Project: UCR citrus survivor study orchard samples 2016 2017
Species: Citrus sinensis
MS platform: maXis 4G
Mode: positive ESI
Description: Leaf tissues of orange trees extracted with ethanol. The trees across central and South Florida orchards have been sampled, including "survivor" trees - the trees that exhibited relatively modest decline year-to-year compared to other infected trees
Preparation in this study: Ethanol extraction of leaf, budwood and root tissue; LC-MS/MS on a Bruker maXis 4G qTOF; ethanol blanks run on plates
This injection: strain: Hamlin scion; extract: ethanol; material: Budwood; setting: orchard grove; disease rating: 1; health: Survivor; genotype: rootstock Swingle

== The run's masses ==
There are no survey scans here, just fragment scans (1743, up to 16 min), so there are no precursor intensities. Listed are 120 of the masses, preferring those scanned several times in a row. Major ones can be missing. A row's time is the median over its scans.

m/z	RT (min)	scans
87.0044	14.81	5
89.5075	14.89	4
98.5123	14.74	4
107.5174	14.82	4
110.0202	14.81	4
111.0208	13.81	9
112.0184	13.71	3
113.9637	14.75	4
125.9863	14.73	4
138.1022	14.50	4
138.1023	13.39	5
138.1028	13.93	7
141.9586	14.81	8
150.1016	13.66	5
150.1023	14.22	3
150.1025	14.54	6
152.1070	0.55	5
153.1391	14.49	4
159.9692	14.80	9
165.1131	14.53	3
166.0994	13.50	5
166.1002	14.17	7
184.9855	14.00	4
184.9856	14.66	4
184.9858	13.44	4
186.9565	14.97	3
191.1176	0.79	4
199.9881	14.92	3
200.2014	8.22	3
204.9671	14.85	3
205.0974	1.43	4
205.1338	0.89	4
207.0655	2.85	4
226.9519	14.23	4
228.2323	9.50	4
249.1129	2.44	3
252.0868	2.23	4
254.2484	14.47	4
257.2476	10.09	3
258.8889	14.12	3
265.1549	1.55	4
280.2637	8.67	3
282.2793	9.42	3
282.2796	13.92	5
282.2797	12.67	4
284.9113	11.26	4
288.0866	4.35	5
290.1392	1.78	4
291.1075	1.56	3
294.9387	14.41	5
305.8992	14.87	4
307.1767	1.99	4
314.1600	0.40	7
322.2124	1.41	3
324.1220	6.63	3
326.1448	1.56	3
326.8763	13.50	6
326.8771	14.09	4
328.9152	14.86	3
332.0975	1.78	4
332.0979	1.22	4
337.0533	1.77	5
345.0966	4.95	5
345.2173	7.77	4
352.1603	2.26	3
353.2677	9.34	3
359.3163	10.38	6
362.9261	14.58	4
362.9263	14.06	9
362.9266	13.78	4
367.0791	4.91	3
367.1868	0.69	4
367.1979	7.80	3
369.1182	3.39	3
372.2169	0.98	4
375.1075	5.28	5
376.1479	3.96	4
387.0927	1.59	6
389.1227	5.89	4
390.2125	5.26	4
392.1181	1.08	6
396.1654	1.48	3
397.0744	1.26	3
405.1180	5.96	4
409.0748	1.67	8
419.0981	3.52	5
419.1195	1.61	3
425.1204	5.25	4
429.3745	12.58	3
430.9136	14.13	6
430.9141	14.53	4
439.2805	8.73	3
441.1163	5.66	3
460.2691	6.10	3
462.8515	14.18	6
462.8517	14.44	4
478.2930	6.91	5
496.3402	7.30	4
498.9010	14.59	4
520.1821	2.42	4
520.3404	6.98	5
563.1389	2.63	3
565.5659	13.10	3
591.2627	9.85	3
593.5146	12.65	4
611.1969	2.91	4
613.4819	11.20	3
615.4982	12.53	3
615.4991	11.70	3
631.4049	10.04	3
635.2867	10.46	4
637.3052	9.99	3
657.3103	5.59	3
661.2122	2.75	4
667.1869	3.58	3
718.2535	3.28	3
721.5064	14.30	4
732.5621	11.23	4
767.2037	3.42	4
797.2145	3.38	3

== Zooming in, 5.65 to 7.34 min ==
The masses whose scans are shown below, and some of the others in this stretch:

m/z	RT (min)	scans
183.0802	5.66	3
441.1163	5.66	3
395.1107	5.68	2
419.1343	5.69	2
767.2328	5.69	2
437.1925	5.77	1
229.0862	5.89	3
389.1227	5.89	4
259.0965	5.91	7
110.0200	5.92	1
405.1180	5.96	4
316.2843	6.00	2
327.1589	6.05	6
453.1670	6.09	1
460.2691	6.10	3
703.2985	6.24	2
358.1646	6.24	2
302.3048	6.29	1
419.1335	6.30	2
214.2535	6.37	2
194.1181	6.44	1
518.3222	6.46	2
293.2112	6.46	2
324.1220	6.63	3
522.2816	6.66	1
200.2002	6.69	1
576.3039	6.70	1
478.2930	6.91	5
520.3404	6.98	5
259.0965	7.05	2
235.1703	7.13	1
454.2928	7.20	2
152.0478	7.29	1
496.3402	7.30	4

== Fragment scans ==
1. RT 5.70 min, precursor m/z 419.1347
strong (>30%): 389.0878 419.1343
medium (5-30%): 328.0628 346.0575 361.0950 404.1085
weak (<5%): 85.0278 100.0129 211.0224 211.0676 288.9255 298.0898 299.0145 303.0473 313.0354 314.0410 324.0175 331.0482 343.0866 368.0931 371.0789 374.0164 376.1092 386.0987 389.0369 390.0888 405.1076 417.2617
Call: Likely formula C21H22O9 ([M+H]+, ion C21H23O9+). Confidence 0.91. Likely class: Flavonoids.

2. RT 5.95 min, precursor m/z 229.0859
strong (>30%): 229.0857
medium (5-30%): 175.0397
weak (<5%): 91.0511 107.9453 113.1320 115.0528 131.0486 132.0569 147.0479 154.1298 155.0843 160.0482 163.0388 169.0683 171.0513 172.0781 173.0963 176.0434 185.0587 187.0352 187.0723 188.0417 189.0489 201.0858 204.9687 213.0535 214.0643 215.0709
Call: The ion is C14H13O3+. Confidence 1.00. Likely class: Coumarins and derivatives.

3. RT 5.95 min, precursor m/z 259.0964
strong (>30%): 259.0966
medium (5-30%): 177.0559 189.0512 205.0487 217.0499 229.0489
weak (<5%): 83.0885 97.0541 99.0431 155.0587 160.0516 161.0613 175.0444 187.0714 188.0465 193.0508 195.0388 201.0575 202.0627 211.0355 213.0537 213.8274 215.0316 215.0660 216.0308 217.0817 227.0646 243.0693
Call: The ion is C15H15O4+. Confidence 1.00.
Structure candidates for C15H14O4 [M+H]+, most likely first:
- Ptaeroxylin, CC1=CCc2c(cc3oc(C)cc(=O)c3c2O)OC1: 0.14
- CC1=CCc2c(cc(O)c3c(=O)cc(C)oc23)OC1: 0.04
- not listed: 0.82

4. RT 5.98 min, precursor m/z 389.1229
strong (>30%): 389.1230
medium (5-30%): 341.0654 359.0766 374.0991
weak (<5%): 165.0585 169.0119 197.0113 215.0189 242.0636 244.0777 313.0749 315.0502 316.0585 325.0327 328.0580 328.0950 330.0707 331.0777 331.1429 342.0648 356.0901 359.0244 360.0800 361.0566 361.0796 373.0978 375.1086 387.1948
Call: Peaks explained: 359.0766 C18H15O8+, 341.0654 C18H13O7+, 215.0189 C8H7O7+, 169.0119 C7H5O5+. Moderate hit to 5-Demethylnobiletin, COc1ccc(-c2cc(=O)c3c(O)c(OC)c(OC)c(OC)c3o2)cc1OC; C20H20O8 as [M+H]+. The formula is firmer than the structure. (Phenylpropanoids and polyketides / Flavonoids)

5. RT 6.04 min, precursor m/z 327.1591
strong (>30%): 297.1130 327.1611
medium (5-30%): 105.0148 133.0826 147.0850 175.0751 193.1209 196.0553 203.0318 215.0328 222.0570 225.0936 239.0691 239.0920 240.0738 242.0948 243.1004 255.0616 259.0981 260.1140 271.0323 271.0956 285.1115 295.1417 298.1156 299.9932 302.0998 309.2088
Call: The ion is C20H23O4+. Confidence 0.98.
Structure candidates for C20H22O4 [M+H]+, most likely first:
- Dentatin, C=CC(C)(C)c1c2c(c(OC)c3ccc(=O)oc13)C=CC(C)(C)O2: 0.24
- C=CC(C)(C)c1c(OC)c2c(c3ccc(=O)oc13)OC(C)(C)C=C2: 0.11
- not listed: 0.65

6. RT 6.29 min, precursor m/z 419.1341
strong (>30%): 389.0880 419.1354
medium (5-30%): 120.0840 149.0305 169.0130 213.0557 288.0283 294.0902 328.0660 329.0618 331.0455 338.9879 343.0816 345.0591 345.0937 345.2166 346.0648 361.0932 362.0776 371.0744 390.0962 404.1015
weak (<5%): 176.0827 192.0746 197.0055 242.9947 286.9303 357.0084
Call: Likely formula C21H22O9 ([M+H]+, ion C21H23O9+). Confidence 1.00.
Structure candidates for C21H22O9 [M+H]+, most likely first:
- Gardenin A, COc1cc(-c2cc(=O)c3c(O)c(OC)c(OC)c(OC)c3o2)cc(OC)c1OC: 0.16
- not listed: 0.84

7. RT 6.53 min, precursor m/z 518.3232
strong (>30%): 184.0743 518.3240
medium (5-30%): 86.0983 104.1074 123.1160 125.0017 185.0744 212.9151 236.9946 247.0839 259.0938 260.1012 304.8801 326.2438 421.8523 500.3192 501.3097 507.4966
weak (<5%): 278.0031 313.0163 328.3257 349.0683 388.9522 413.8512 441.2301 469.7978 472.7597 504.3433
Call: lysophosphatidylcholine; LPC 18:3; C26H48NO7P; [M+H]+.

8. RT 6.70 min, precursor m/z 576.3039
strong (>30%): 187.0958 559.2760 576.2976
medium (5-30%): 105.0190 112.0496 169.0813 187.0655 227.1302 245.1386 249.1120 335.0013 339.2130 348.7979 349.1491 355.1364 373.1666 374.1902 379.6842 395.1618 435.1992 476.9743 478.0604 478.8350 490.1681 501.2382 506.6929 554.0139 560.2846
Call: Precursor loses NH3 to 559.2760. No confident formula. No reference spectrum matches.

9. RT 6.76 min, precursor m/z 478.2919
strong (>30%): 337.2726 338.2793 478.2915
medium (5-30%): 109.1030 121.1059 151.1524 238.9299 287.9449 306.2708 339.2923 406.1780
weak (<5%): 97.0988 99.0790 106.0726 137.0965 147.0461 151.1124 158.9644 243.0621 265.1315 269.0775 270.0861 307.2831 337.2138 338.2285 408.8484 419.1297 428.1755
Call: Level 3: LPE 18:2 | C23H44NO7P | [M+H]+. The chain is known only by its carbons and double bonds.

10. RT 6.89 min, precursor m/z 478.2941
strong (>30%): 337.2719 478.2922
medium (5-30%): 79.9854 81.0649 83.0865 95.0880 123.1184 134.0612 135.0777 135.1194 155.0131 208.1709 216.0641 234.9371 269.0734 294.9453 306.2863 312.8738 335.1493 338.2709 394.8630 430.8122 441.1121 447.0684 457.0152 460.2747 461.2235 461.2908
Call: Peaks explained: 338.2709 C20H36NO3+, 337.2719 C21H37O3+. lysophosphatidylethanolamine; LPE 18:2; C23H44NO7P; [M+H]+.

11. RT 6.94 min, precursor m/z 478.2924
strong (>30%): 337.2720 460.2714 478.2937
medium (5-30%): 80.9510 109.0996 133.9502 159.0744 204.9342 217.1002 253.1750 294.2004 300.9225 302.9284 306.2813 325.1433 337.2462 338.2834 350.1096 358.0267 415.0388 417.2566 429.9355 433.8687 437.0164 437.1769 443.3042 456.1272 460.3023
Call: Level 3: LPE 18:2 | C23H44NO7P | [M+H]+.

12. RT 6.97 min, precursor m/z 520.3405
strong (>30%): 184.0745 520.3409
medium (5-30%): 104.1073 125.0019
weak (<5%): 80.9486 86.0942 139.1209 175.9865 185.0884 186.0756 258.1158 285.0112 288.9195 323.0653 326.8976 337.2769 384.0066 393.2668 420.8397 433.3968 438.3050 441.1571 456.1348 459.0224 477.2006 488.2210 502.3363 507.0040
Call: Level 3: LPC 18:2 | C26H50NO7P | [M+H]+.

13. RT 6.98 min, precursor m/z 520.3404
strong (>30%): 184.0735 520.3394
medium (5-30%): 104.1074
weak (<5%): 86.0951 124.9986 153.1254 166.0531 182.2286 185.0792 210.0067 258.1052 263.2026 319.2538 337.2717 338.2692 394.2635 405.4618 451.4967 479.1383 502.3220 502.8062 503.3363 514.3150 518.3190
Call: Assigned ions: 184.0735 C5H15NO4P+, 124.9986 C2H6O4P+, 104.1074 C5H14NO+. Lipid: LPC 18:2 (C26H50NO7P, [M+H]+).

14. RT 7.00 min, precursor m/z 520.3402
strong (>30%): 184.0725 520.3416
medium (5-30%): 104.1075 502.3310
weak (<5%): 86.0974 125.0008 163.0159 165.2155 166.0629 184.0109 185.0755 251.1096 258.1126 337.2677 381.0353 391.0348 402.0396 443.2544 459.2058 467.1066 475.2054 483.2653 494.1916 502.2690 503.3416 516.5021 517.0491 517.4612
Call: Level 3: LPC 18:2 | C26H50NO7P | [M+H]+.

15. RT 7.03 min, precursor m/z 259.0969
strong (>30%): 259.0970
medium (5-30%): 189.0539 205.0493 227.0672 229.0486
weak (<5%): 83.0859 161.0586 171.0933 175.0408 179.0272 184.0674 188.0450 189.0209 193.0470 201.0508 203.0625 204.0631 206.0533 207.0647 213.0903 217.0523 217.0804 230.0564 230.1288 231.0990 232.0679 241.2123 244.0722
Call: Fragment formulas: 229.0486 C13H9O4+, 205.0493 C11H9O4+, 189.0539 C11H9O3+. The ion is C15H15O4+. Confidence 0.99.

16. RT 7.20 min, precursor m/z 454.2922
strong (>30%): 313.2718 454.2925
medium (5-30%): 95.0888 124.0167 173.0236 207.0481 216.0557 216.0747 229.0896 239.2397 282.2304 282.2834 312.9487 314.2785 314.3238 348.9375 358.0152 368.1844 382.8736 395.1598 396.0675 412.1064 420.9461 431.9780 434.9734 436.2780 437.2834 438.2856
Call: Fragments: 436.2780 C21H43NO6P+, 368.1844 C15H31NO7P+, 313.2718 C19H37O3+. LPE 16:0, C21H44NO7P, [M+H]+; lysophosphatidylethanolamine by its class-specific fragments.

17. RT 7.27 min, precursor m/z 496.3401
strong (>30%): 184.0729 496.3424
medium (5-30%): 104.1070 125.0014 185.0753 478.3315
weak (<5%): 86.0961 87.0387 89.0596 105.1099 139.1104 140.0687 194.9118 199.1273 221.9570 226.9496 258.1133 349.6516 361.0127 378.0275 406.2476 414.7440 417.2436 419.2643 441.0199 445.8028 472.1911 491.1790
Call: Assigned product ions: 478.3315 C24H49NO6P+, 184.0729 C5H15NO4P+, 139.1104 C9H15O+, 104.1070 C5H14NO+, 86.0961 C5H12N+. [M+H]+ of LPC 16:0, C24H50NO7P (rule-based lipid annotation).

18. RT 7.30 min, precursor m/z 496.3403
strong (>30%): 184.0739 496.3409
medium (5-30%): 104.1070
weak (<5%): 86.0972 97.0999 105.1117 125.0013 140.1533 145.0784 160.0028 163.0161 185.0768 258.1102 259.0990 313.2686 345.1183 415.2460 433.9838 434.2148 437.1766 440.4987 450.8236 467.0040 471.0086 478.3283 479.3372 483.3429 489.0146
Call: Peaks explained: 478.3283 C24H49NO6P+, 104.1070 C5H14NO+. LPC 16:0, C24H50NO7P, [M+H]+; lysophosphatidylcholine by its class-specific fragments.

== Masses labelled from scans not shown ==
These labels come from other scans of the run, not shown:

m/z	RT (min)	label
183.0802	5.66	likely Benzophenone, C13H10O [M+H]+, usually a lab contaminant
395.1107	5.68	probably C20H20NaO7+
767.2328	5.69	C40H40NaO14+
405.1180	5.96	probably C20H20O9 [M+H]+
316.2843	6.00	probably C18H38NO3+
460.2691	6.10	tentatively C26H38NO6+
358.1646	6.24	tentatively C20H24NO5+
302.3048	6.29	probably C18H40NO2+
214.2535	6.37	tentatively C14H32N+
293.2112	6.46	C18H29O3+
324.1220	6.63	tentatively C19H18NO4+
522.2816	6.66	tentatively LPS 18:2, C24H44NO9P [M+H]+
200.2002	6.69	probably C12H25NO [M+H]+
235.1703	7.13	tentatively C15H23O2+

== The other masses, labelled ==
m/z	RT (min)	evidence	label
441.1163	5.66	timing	probably [M+Na]+ of the molecule that gives 419.1343 (C21H22O9)
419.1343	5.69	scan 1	probably C21H22O9 [M+H]+
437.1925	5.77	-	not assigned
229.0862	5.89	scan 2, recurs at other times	C14H13O3+ (perhaps background, or a peak's tail)
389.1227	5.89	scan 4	tentatively 5-Demethylnobiletin or an isomer, C20H20O8 [M+H]+
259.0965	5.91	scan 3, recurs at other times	C15H15O4+ (perhaps background, or a peak's tail)
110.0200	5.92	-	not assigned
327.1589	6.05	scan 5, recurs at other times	C20H23O4+ (perhaps background, or a peak's tail)
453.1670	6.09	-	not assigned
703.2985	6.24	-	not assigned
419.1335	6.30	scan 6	probably C21H22O9 [M+H]+
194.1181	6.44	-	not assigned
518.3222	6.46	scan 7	LPC 18:3, C26H48NO7P [M+H]+
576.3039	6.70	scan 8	not assigned
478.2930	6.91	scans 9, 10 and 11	LPE 18:2, C23H44NO7P [M+H]+
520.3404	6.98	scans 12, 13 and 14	LPC 18:2, C26H50NO7P [M+H]+
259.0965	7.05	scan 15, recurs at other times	C15H15O4+ (perhaps background, or a peak's tail)
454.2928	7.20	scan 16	LPE 16:0, C21H44NO7P [M+H]+
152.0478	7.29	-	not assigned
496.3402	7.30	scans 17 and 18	LPC 16:0, C24H50NO7P [M+H]+

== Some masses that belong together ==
- At 5.69 min, 2 masses probably come from one molecule, C21H22O9: 419.1343 [M+H]+ and 441.1163 [M+Na]+.